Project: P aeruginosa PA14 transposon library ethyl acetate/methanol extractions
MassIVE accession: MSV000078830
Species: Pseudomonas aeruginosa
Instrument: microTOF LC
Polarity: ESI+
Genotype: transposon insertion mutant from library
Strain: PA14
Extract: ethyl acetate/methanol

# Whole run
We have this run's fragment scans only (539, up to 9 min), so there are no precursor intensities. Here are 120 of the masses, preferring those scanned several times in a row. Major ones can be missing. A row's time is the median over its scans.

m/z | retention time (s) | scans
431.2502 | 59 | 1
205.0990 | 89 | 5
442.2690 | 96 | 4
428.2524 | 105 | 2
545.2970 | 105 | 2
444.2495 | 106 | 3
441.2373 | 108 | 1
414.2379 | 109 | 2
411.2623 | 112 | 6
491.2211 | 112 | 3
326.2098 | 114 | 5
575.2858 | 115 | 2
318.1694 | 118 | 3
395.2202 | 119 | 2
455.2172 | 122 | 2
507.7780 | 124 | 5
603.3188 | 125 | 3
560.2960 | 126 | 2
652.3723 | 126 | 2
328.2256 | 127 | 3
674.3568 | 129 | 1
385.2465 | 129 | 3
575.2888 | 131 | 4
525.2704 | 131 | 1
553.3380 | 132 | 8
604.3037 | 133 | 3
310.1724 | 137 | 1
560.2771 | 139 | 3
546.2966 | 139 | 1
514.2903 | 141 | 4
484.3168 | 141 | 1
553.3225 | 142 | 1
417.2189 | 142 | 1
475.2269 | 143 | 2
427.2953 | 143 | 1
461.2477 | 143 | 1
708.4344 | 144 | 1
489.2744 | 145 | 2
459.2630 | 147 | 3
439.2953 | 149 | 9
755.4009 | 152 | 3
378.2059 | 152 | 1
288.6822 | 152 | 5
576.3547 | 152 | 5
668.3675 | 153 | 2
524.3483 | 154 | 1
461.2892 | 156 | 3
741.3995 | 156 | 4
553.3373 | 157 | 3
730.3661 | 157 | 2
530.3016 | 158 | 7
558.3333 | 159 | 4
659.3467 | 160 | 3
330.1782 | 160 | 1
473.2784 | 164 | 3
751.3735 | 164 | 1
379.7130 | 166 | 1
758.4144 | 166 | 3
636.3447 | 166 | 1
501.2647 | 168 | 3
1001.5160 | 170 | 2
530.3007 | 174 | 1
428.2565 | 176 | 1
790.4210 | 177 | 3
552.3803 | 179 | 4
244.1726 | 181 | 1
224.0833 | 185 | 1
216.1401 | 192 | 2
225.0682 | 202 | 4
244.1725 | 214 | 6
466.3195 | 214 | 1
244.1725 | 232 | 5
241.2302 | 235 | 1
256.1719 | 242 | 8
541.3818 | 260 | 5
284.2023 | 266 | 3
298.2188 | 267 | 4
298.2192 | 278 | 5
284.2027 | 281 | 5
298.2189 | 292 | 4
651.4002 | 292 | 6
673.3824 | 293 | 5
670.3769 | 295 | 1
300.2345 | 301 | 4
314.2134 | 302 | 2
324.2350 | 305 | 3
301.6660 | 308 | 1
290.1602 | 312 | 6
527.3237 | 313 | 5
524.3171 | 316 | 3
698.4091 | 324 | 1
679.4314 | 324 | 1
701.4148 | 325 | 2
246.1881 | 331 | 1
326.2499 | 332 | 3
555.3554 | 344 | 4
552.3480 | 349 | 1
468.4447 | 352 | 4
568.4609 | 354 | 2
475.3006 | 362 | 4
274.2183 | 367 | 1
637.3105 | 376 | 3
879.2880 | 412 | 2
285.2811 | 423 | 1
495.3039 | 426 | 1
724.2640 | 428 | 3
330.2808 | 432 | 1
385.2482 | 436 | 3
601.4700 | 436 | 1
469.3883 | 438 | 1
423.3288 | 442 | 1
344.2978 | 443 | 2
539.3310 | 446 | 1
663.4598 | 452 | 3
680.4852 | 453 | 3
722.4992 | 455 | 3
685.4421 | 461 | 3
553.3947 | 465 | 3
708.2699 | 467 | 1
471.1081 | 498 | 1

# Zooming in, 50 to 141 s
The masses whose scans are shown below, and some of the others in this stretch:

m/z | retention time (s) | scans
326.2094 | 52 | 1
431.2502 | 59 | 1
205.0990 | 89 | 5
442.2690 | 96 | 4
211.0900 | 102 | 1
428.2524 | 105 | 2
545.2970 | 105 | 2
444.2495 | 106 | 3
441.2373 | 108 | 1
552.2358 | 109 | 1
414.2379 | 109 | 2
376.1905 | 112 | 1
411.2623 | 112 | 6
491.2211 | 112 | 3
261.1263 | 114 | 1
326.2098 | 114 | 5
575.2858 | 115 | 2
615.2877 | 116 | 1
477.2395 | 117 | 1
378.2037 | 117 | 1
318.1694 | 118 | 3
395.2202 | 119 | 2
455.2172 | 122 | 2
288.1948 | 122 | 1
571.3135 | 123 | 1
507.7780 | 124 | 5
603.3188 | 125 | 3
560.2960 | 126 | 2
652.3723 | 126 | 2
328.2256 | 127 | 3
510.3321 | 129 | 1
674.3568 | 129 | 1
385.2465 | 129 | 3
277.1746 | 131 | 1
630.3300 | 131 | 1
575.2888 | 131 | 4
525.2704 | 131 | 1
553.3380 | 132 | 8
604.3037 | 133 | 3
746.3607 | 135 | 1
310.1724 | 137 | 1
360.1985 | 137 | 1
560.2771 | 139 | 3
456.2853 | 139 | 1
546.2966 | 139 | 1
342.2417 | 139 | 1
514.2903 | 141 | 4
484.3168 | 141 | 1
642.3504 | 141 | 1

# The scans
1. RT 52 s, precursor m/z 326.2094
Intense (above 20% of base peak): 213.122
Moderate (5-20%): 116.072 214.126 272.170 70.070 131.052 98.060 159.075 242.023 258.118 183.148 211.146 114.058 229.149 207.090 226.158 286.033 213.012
Best ion formula, uncertain: C16H28N3O4+. A better scan would help confirm this. Confidence 0.73.
Chance of each structure for C16H27N3O4 [M+H]+:
  Ile-Pro-Pro, CCC(C)C(N)C(=O)N1CCCC1C(=O)N1CCCC1C(=O)O 0.21
  Leu-Pro-Pro, CC(C)CC(N)C(=O)N1CCCC1C(=O)N1CCCC1C(=O)O 0.20
  other 0.59
Peaks:
  m/z 98.060 C5H8NO+
  m/z 116.072 C5H10NO2+
  m/z 159.075 C6H11N2O3+ (C10H17NO lost)
  m/z 183.148 C10H19N2O+ (C6H9NO3 lost)
  m/z 211.146 C11H19N2O2+ (C5H9NO2 lost)
  m/z 213.122 C10H17N2O3+ (C6H11NO lost)

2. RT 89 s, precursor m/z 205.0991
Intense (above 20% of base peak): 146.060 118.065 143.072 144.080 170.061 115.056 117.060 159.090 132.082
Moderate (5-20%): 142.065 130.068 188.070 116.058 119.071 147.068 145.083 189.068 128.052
Likely Tryptophan, NC(Cc1c[nH]c2ccccc12)C(=O)O (C11H12N2O2, [M+H]+). Confidence 0.72. Class: Indoles and derivatives.
Chance of each structure for C11H12N2O2 [M+H]+:
  Tryptophan, NC(Cc1c[nH]c2ccccc12)C(=O)O 0.72
  other 0.28
Peaks:
  m/z 115.056 C9H7+ (C2H6N2O2 lost)
  m/z 118.065 C8H8N+ from *c1c[nH]c2ccccc12
  m/z 132.082 C9H10N+ from *Cc1c[nH]c2ccccc12
  m/z 142.065 C10H8N+ (CH5NO2 lost)
  m/z 144.080 C10H10N+ (CH3NO2 lost)
  m/z 146.060 C9H8NO+ (C2H5NO lost)
  m/z 159.090 C10H11N2+ tryptophan immonium
  m/z 170.061 C11H8NO+ (H2O + NH3 lost)
  m/z 188.070 C11H10NO2+ (NH3 lost)

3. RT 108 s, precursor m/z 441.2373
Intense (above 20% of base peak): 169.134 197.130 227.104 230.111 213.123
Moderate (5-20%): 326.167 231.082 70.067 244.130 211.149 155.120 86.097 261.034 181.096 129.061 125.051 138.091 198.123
Ion C20H33N4O7+, likely [M+H]+ of C20H32N4O7; structure open. A better scan would help confirm this. Confidence 0.73.
Peaks:
  m/z 86.097 C5H12N+
  m/z 138.091 C8H12NO+
  m/z 169.134 C9H17N2O+
  m/z 181.096 C9H13N2O2+
  m/z 198.123 C9H16N3O2+
  m/z 211.149 C16H19+
  m/z 213.123 C10H17N2O3+
  m/z 227.104 C10H15N2O4+
  m/z 230.111 C9H16N3O4+
  m/z 231.082 C17H11O+
  m/z 244.130 C10H18N3O4+ (C10H15NO3 lost)
  m/z 326.167 C15H24N3O5+ (C5H9NO2 lost)

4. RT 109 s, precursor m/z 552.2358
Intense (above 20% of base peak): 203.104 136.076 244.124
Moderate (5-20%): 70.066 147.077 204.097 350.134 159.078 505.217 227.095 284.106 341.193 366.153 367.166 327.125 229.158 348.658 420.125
Best ion formula, uncertain: C24H34N5O10+. The call may need more than this one scan. Confidence 0.68.
Chance of each structure for C24H33N5O10 [M+H]+:
  CC(NC(=O)C(N)CC(=O)O)C(=O)NC(Cc1ccc(O)cc1)C(=O)N1CCCC1C(=O)NC(CO)C(=O)O 0.34
  other 0.66
Peaks:
  m/z 70.066 C4H8N+
  m/z 136.076 C8H10NO+
  m/z 147.077 C5H11N2O3+
  m/z 159.078 C6H11N2O3+
  m/z 204.097 C7H14N3O4+
  m/z 227.095 C12H11N4O+
  m/z 229.158 C16H21O+
  m/z 244.124 C5H18N5O6+
  m/z 367.166 C21H23N2O4+ (C3H11N3O6 lost)
  m/z 420.125 C20H22NO9+ (C4H12N4O lost)

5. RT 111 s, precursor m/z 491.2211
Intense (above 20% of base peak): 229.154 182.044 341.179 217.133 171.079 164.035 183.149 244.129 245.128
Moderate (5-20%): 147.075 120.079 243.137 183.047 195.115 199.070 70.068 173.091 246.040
Ion C20H35N4O8S+, likely [M+H]+ of C20H34N4O8S; structure open. Confidence 0.91. Class: Polypeptides. A better scan would help confirm this.
Peaks:
  m/z 120.079 C8H10N+
  m/z 147.075 C5H11N2O3+
  m/z 164.035 C8H6NO3+
  m/z 173.091 C7H13N2O3+
  m/z 182.044 C8H8NO4+
  m/z 183.149 C10H19N2O+
  m/z 199.070 C8H11N2O4+
  m/z 217.133 C13H17N2O+
  m/z 229.154 C11H21N2O3+
  m/z 243.137 C16H19O2+
  m/z 244.129 C10H18N3O4+
  m/z 245.128 C14H17N2O2+

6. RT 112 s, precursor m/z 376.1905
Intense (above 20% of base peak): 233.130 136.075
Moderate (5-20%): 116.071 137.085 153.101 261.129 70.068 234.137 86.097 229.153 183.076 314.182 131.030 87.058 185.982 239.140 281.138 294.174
Best ion formula, uncertain: C19H26N3O5+. A better scan would help confirm this. Confidence 0.69.
Chance of each structure for C19H25N3O5 [M+H]+:
  Pro-Tyr-Pro, O=C(NC(Cc1ccc(O)cc1)C(=O)N1CCCC1C(=O)O)C1CCCN1 0.24
  other 0.76
Peaks:
  m/z 86.097 C5H12N+
  m/z 116.071 C5H10NO2+
  m/z 136.075 C8H10NO+
  m/z 153.101 C8H13N2O+
  m/z 183.076 C8H11N2O3+ (C11H15NO2 lost)
  m/z 229.153 C11H21N2O3+ (C8H5NO2 lost)
  m/z 281.138 C15H21O5+ (C4H5N3 lost)

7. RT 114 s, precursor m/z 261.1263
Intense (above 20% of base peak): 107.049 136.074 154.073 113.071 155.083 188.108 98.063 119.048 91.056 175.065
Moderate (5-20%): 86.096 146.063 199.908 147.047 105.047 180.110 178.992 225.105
Tentatively cyclo(tyrosyl-prolyl), O=C1NC(Cc2ccc(O)cc2)C(=O)N2CCCC12 or a related isomer (C14H16N2O3, [M+H]+). Confidence 0.58. Class: Carboxylic acids and derivatives.
Peaks:
  m/z 86.096 C5H12N+ (C9H5NO3 lost)
  m/z 91.056 C7H7+ (C7H10N2O3 lost)
  m/z 107.049 C7H7O+ (C7H10N2O2 lost)
  m/z 113.071 C5H9N2O+ (C9H8O2 lost)
  m/z 119.048 C8H7O+ (C6H10N2O2 lost)
  m/z 136.074 C8H10NO+ (C6H7NO2 lost)
  m/z 155.083 C7H11N2O2+ (C7H6O lost)
  m/z 188.108 C12H14NO+ (C2H3NO2 lost)

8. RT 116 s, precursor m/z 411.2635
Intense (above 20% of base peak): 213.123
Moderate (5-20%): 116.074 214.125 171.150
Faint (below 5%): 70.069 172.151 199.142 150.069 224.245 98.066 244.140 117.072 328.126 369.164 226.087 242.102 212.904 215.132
Likely CC(C)C(N)C(=O)NC(C(=O)N1CCCC1C(=O)N1CCCC1C(=O)O)C(C)C or a close isomer (C20H34N4O5, [M+H]+). Confidence 0.77.
Peaks:
  m/z 171.150 C9H19N2O+
  m/z 213.123 C10H17N2O3+ (C10H18N2O2 lost)

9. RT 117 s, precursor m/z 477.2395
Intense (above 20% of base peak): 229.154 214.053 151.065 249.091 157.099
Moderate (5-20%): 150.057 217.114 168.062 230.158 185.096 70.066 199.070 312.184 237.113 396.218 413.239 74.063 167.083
Ion C20H37N4O7S+, likely [M+H]+ of C20H36N4O7S; structure open. Confidence 0.87. Class: Polypeptides.
Chance of each structure for C20H36N4O7S [M+H]+:
  CCC(C)C(NC(=O)C1CCCN1C(=O)C(CCS(C)=O)NC(=O)C(N)C(C)O)C(=O)O (in silico) 0.08
  CC(C)CC(NC(=O)C1CCCN1C(=O)C(CCS(C)=O)NC(=O)C(N)C(C)O)C(=O)O (in silico) 0.03
  other 0.89
Peaks:
  m/z 70.066 C4H8N+
  m/z 157.099 C7H13N2O2+
  m/z 168.062 C3H10N3O5+
  m/z 185.096 C13H13O+
  m/z 199.070 C8H11N2O4+
  m/z 214.053 C9H12NO3S+
  m/z 229.154 C11H21N2O3+
  m/z 396.218 C16H34N3O6S+ (C4H3NO lost)

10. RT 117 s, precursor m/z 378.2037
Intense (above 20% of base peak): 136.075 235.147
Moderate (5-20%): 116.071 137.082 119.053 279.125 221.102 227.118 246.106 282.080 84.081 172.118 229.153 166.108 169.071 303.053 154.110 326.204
Ion C19H28N3O5+, likely [M+H]+ of C19H27N3O5; structure open. A better scan would help confirm this. Confidence 0.73.
Chance of each structure for C19H27N3O5 [M+H]+:
  Val-Tyr-Pro, CC(C)C(N)C(=O)NC(Cc1ccc(O)cc1)C(=O)N1CCCC1C(=O)O 0.22
  Tyr-Val-Pro, CC(C)C(NC(=O)C(N)Cc1ccc(O)cc1)C(=O)N1CCCC1C(=O)O 0.19
  other 0.59
Peaks:
  m/z 84.081 C5H10N+
  m/z 116.071 C5H10NO2+
  m/z 136.075 C8H10NO+
  m/z 137.082 C5H13O4+
  m/z 166.108 C6H16NO4+
  m/z 227.118 C14H15N2O+ (C5H13NO4 lost)
  m/z 229.153 C11H21N2O3+ (C8H7NO2 lost)
  m/z 246.106 C9H16N3O5+ (C10H12 lost)

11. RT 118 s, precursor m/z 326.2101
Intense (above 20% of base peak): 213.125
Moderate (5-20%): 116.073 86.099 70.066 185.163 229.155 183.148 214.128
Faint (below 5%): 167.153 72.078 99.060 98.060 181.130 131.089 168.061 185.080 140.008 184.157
Tentatively Ile-Pro-Pro, CCC(C)C(N)C(=O)N1CCCC1C(=O)N1CCCC1C(=O)O or a related isomer (C16H27N3O4, [M+H]+). Confidence 0.51. Class: Polypeptides.
Chance of each structure for C16H27N3O4 [M+H]+:
  Ile-Pro-Pro, CCC(C)C(N)C(=O)N1CCCC1C(=O)N1CCCC1C(=O)O 0.32
  Leu-Pro-Pro, CC(C)CC(N)C(=O)N1CCCC1C(=O)N1CCCC1C(=O)O 0.26
  other 0.42
Peaks:
  m/z 70.066 C4H8N+
  m/z 183.148 C10H19N2O+ (C6H9NO3 lost)
  m/z 185.163 C10H21N2O+ (C6H7NO3 lost)
  m/z 213.125 C10H17N2O3+ (C6H11NO lost)
  m/z 229.155 C11H21N2O3+ (C5H7NO lost)

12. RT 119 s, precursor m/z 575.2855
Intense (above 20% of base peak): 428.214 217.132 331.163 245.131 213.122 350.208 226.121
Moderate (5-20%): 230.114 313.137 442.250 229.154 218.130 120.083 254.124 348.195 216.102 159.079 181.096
Tentatively NC(=O)CCC(NC(=O)C1CCCN1C(=O)C1CCCN1C(=O)C(N)Cc1ccccc1)C(=O)NC(CO)C(=O)O or a related isomer (C27H38N6O8, [M+H]+). A better scan would help confirm this. Confidence 0.69.
Peaks:
  m/z 213.122 C10H17N2O3+
  m/z 216.102 C13H14NO2+
  m/z 229.154 C11H21N2O3+
  m/z 230.114 C9H16N3O4+
  m/z 442.250 C21H36N3O7+ (C6H3N3O lost)

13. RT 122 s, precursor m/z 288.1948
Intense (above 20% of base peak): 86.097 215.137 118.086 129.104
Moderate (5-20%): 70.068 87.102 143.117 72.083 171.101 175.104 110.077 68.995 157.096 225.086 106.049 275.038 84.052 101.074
Best ion formula, uncertain: C13H26N3O4+. Confidence 0.58.
Chance of each structure for C13H25N3O4 [M+H]+:
  Leu-Gly-Val, CC(C)CC(N)C(=O)NCC(=O)NC(C(=O)O)C(C)C 0.29
  Gly-Ile-Val, CCC(C)C(NC(=O)CN)C(=O)NC(C(=O)O)C(C)C 0.08
  Gly-Leu-Val, CC(C)CC(NC(=O)CN)C(=O)NC(C(=O)O)C(C)C 0.04
  Ile-Gly-Val, CCC(C)C(N)C(=O)NCC(=O)NC(C(=O)O)C(C)C 0.04
  other 0.55
Peaks:
  m/z 86.097 C5H12N+
  m/z 106.049 C3H8NO3+ (C10H18N2O lost)
  m/z 118.086 C5H12NO2+ (C8H14N2O2 lost)
  m/z 143.117 C7H15N2O+ (C6H11NO3 lost)
  m/z 157.096 C7H13N2O2+ (C6H13NO2 lost)
  m/z 171.101 C9H15O3+ (C4H11N3O lost)
  m/z 215.137 C10H19N2O3+ (C3H7NO lost)

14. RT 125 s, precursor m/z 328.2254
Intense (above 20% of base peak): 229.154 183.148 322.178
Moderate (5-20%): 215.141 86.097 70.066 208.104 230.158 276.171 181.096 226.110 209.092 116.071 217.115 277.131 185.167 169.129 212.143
Best ion formula, uncertain: C16H30N3O4+. Confidence 0.58.
Chance of each structure for C16H29N3O4 [M+H]+:
  Diprotin B, CC(C)CC(NC(=O)C1CCCN1C(=O)C(N)C(C)C)C(=O)O 0.15
  CCC(C)C(NC(=O)C1CCCN1C(=O)C(N)C(C)C)C(=O)O 0.14
  Ile-Pro-Val, CCC(C)C(N)C(=O)N1CCCC1C(=O)NC(C(=O)O)C(C)C 0.09
  other 0.62
Peaks:
  m/z 70.066 C4H8N+
  m/z 86.097 C5H12N+
  m/z 116.071 C5H10NO2+
  m/z 181.096 C9H13N2O2+ (C7H17NO2 lost)
  m/z 183.148 C10H19N2O+ (C6H11NO3 lost)
  m/z 185.167 C10H21N2O+ (C6H9NO3 lost)
  m/z 212.143 C15H18N+
  m/z 229.154 C11H21N2O3+ (C5H9NO lost)
  m/z 276.171 C15H22N3O2+

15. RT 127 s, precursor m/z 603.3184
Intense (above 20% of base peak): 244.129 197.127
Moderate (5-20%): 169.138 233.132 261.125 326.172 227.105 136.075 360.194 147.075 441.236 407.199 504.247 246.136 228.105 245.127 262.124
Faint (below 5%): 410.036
Ion C29H43N6O8+, likely [M+H]+ of C29H42N6O8; structure open. Confidence 0.75.
Chance of each structure for C29H42N6O8 [M+H]+:
  CC(C)C(N)C(=O)N1CCCC1C(=O)NC(Cc1ccc(O)cc1)C(=O)N1CCCC1C(=O)NC(CCC(N)=O)C(=O)O 0.38
  CC(C)C(NC(=O)C1CCCN1)C(=O)NC(Cc1ccc(O)cc1)C(=O)NC(CCC(N)=O)C(=O)N1CCCC1C(=O)O (in silico) 0.04
  other 0.58
Peaks:
  m/z 136.075 C8H10NO+
  m/z 147.075 C5H11N2O3+
  m/z 233.132 C18H17+
  m/z 244.129 C10H18N3O4+
  m/z 262.124 C18H16NO+
  m/z 407.199 C24H27N2O4+ (C5H16N4O4 lost)
  m/z 504.247 C24H34N5O7+ (C5H9NO lost)

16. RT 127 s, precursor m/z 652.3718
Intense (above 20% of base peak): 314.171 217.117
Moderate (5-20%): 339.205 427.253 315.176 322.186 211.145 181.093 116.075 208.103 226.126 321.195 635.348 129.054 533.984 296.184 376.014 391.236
Ion C30H50N7O9+, likely [M+H]+ of C30H49N7O9; structure open. Confidence 0.84. Class: Polypeptides. A better scan would help confirm this.
Chance of each structure for C30H49N7O9 [M+H]+:
  CC(C)CC(NC(=O)C1CCCN1C(=O)C(N)CCC(N)=O)C(=O)N1CCCC1C(=O)N1CCCC1C(=O)NC(C(=O)O)C(C)O (in silico) 0.11
  other 0.89
Peaks:
  m/z 181.093 C4H13N4O4+
  m/z 208.103 C5H14N5O4+
  m/z 211.145 C11H19N2O2+

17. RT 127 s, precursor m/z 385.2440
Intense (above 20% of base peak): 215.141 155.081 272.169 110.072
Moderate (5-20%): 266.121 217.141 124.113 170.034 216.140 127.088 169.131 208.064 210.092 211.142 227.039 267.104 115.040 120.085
Ion C18H33N4O5+, likely [M+H]+ of C18H32N4O5; structure open. Confidence 0.90. Class: Polypeptides. A better scan would help confirm this.
Chance of each structure for C18H32N4O5 [M+H]+:
  CC(C)CC(N)C(=O)NCC(=O)N1CCCC1C(=O)NC(C(=O)O)C(C)C (in silico) 0.08
  CCC(C)C(N)C(=O)NCC(=O)N1CCCC1C(=O)NC(C(=O)O)C(C)C (in silico) 0.06
  other 0.86
Peaks:
  m/z 110.072 C5H8N3+
  m/z 115.040 C5H7O3+
  m/z 124.113 C8H14N+
  m/z 127.088 C6H11N2O+
  m/z 155.081 C7H11N2O2+
  m/z 210.092 C14H12NO+

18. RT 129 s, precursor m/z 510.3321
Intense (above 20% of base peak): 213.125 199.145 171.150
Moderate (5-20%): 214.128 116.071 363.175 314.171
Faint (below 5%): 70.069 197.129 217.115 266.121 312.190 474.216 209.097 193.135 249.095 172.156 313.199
Likely CC(C)C(N)C(=O)NC(C(=O)NC(C(=O)N1CCCC1C(=O)N1CCCC1C(=O)O)C(C)C)C(C)C or a close isomer (C25H43N5O6, [M+H]+). Confidence 0.74.
Peaks:
  m/z 116.071 C5H10NO2+
  m/z 171.150 C9H19N2O+
  m/z 197.129 C10H17N2O2+
  m/z 199.145 C10H19N2O2+
  m/z 213.125 C10H17N2O3+
  m/z 314.171 C14H24N3O5+ (C11H20N2O lost)

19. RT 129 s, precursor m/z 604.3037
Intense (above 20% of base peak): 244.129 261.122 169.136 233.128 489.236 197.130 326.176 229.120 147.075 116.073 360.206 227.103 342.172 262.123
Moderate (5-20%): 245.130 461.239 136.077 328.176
Tentatively beta-casochemotide-1, CC(C)C(NC(=O)C1CCCN1C(=O)C(N)Cc1ccc(O)cc1)C(=O)NC(CCC(=O)O)C(=O)N1CCCC1C(=O)O or a related isomer (C29H41N5O9, [M+H]+). Confidence 0.62. Class: Polypeptides. A better scan would help confirm this.
Peaks:
  m/z 136.077 C8H10NO+
  m/z 197.130 C10H17N2O2+
  m/z 227.103 C10H15N2O4+
  m/z 233.128 C13H17N2O2+
  m/z 244.129 C10H18N3O4+
  m/z 326.176 C20H24NO3+
  m/z 489.236 C24H33N4O7+ (C5H9NO2 lost)

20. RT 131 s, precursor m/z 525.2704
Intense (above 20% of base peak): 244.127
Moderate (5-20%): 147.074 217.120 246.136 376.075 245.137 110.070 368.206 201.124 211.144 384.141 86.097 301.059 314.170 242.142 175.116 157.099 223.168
Ion C23H37N6O8+, likely [M+H]+ of C23H36N6O8; structure open. Confidence 0.80. Class: Polypeptides. A better scan would help confirm this.
Peaks:
  m/z 86.097 C5H12N+
  m/z 110.070 C5H8N3+
  m/z 201.124 C9H17N2O3+
  m/z 211.144 C11H19N2O2+
  m/z 242.142 C13H16N5+

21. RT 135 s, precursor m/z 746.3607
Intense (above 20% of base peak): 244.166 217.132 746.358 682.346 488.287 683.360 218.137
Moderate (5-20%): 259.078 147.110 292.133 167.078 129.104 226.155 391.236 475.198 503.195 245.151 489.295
Best ion formula, uncertain: C35H52N7O9S+. A better scan would help confirm this. Confidence 0.63.
Chance of each structure for C35H51N7O9S [M+H]+:
  CS(=O)CCC(NC(=O)C1CCC(=O)N1)C(=O)N1CCCC1C(=O)NC(Cc1ccccc1)C(=O)N1CCCC1C(=O)NC(CCCCN)C(=O)O (in silico) 0.10
  other 0.90
Peaks:
  m/z 129.104 C6H13N2O+
  m/z 226.155 C11H20N3O2+
  m/z 244.166 C11H22N3O3+
  m/z 746.358 C35H52N7O9S+ (precursor)

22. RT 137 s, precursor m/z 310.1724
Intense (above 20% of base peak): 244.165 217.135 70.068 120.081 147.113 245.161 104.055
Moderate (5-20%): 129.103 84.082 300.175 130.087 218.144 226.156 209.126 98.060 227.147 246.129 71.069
Best ion formula, uncertain: C19H21FN3+. A better scan would help confirm this. Some main peaks are unassigned, so the spectrum may be mixed.

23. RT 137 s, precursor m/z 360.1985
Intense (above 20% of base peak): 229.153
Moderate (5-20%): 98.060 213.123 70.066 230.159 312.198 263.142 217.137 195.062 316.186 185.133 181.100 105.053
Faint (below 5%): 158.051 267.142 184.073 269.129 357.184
Best ion formula, uncertain: C16H30N3O4S+. A better scan would help confirm this. Confidence 0.69.
Chance of each structure for C16H29N3O4S [M+H]+:
  Met-Pro-Ile, CCC(C)C(NC(=O)C1CCCN1C(=O)C(N)CCSC)C(=O)O 0.24
  Met-Pro-Leu, CSCCC(N)C(=O)N1CCCC1C(=O)NC(CC(C)C)C(=O)O 0.06
  CSCCC(N)C(=O)N1CCC(C(=O)NC(C(=O)O)C(C)C)CC1 0.03
  other 0.67
Peaks:
  m/z 70.066 C4H8N+
  m/z 98.060 C5H8NO+
  m/z 185.133 C14H17+
  m/z 213.123 C10H17N2O3+ (C6H13NOS lost)
  m/z 217.137 C10H21N2OS+ (C6H9NO3 lost)
  m/z 229.153 C11H21N2O3+ (C5H9NOS lost)
  m/z 230.159 C12H24NOS+ (C4H6N2O3 lost)
  m/z 267.142 C15H23O2S+ (CH7N3O2 lost)
  m/z 269.129 C13H21N2O2S+ (C3H9NO2 lost)

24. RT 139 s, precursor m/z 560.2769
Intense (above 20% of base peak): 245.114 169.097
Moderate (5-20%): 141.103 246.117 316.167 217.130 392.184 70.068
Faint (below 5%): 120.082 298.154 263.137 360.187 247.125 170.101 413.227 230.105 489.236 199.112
Likely CC(N)C(=O)N1CCCC1C(=O)NC(Cc1ccccc1)C(=O)N1CCCC1C(=O)NC(CCC(=O)O)C(=O)O or a close isomer (C27H37N5O8, [M+H]+). Confidence 0.77. Class: Polypeptides.
Peaks:
  m/z 120.082 C8H10N+
  m/z 141.103 C7H13N2O+
  m/z 169.097 C8H13N2O2+
  m/z 217.130 C8H17N4O3+
  m/z 245.114 C10H17N2O5+

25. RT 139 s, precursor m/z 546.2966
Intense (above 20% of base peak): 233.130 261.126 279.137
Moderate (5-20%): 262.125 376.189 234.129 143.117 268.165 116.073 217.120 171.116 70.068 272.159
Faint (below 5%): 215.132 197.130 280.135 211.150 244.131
Tentatively CC(N)C(=O)NC(C(=O)N1CCCC1C(=O)NC(Cc1ccc(O)cc1)C(=O)N1CCCC1C(=O)O)C(C)C or a related isomer (C27H39N5O7, [M+H]+). Confidence 0.60. Class: Polypeptides.
Peaks:
  m/z 143.117 C7H15N2O+
  m/z 171.116 C13H15+
  m/z 197.130 C10H17N2O2+
  m/z 211.150 C16H19+
  m/z 234.129 C17H16N+
  m/z 268.165 C13H22N3O3+
  m/z 280.135 C18H18NO2+

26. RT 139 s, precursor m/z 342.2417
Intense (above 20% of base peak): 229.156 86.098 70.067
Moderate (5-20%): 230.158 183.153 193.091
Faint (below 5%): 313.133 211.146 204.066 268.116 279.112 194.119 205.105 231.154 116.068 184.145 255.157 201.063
Tentatively diprotin A, CCC(C)C(N)C(=O)N1CCCC1C(=O)NC(C(=O)O)C(C)CC or a related isomer (C17H31N3O4, [M+H]+). A better scan would help confirm this. Confidence 0.50.
Chance of each structure for C17H31N3O4 [M+H]+:
  diprotin A, CCC(C)C(N)C(=O)N1CCCC1C(=O)NC(C(=O)O)C(C)CC 0.28
  Ile-Pro-Leu, CCC(C)C(N)C(=O)N1CCCC1C(=O)NC(CC(C)C)C(=O)O 0.06
  Leu-Pro-Ile, CCC(C)C(NC(=O)C1CCCN1C(=O)C(N)CC(C)C)C(=O)O 0.04
  other 0.62
Peaks:
  m/z 70.067 C4H8N+
  m/z 86.098 C5H12N+
  m/z 229.156 C11H21N2O3+ (C6H11NO lost)

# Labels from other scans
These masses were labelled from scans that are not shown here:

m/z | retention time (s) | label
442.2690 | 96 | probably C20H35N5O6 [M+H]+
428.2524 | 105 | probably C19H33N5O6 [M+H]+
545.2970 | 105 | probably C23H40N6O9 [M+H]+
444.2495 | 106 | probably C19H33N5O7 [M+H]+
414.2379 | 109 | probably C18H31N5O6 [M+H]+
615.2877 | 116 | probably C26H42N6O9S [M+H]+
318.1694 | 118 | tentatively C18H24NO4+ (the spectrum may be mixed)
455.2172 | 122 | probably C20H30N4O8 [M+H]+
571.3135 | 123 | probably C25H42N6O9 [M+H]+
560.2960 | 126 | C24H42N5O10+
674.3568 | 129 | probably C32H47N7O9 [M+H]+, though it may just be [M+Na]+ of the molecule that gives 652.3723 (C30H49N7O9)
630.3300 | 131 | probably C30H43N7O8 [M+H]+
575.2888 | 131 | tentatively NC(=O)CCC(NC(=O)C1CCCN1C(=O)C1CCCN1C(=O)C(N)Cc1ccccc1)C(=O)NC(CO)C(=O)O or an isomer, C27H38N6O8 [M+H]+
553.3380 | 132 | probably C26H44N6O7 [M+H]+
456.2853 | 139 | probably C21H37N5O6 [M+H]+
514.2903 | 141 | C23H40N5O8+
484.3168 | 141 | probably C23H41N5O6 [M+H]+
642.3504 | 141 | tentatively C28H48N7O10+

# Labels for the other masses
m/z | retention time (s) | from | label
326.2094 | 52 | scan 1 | tentatively C16H28N3O4+
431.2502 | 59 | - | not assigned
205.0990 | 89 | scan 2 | likely Tryptophan, C11H12N2O2 [M+H]+
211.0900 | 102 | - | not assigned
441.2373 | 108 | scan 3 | probably C20H32N4O7 [M+H]+
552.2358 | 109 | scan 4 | tentatively C24H34N5O10+
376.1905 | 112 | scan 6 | tentatively C19H26N3O5+
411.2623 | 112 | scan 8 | likely CC(C)C(N)C(=O)NC(C(=O)N1CCCC1C(=O)N1CCCC1C(=O)O)C(C)C or an isomer, C20H34N4O5 [M+H]+
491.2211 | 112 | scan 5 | probably C20H34N4O8S [M+H]+
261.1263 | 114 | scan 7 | tentatively cyclo(tyrosyl-prolyl) or an isomer, C14H16N2O3 [M+H]+
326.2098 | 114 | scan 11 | tentatively Ile-Pro-Pro or an isomer, C16H27N3O4 [M+H]+
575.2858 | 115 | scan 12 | tentatively NC(=O)CCC(NC(=O)C1CCCN1C(=O)C1CCCN1C(=O)C(N)Cc1ccccc1)C(=O)NC(CO)C(=O)O or an isomer, C27H38N6O8 [M+H]+
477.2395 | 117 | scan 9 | probably C20H36N4O7S [M+H]+
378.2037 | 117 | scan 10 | probably C19H27N3O5 [M+H]+
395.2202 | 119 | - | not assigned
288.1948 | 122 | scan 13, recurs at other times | tentatively C13H26N3O4+ (perhaps background, or a peak's tail)
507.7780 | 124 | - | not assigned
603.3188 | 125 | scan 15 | probably C29H42N6O8 [M+H]+
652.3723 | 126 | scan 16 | probably C30H49N7O9 [M+H]+
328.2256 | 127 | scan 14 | tentatively C16H30N3O4+
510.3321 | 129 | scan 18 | likely CC(C)C(N)C(=O)NC(C(=O)NC(C(=O)N1CCCC1C(=O)N1CCCC1C(=O)O)C(C)C)C(C)C or an isomer, C25H43N5O6 [M+H]+
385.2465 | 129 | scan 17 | probably C18H32N4O5 [M+H]+
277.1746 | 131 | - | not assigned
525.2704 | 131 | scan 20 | probably C23H36N6O8 [M+H]+
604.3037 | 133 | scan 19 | tentatively beta-casochemotide-1 or an isomer, C29H41N5O9 [M+H]+
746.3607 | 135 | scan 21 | tentatively C35H52N7O9S+
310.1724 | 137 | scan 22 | tentatively C19H21FN3+ (the spectrum may be mixed)
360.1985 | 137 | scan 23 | tentatively C16H30N3O4S+
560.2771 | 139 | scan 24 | likely CC(N)C(=O)N1CCCC1C(=O)NC(Cc1ccccc1)C(=O)N1CCCC1C(=O)NC(CCC(=O)O)C(=O)O or an isomer, C27H37N5O8 [M+H]+
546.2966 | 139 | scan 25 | tentatively CC(N)C(=O)NC(C(=O)N1CCCC1C(=O)NC(Cc1ccc(O)cc1)C(=O)N1CCCC1C(=O)O)C(C)C or an isomer, C27H39N5O7 [M+H]+
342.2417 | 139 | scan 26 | tentatively diprotin A or an isomer, C17H31N3O4 [M+H]+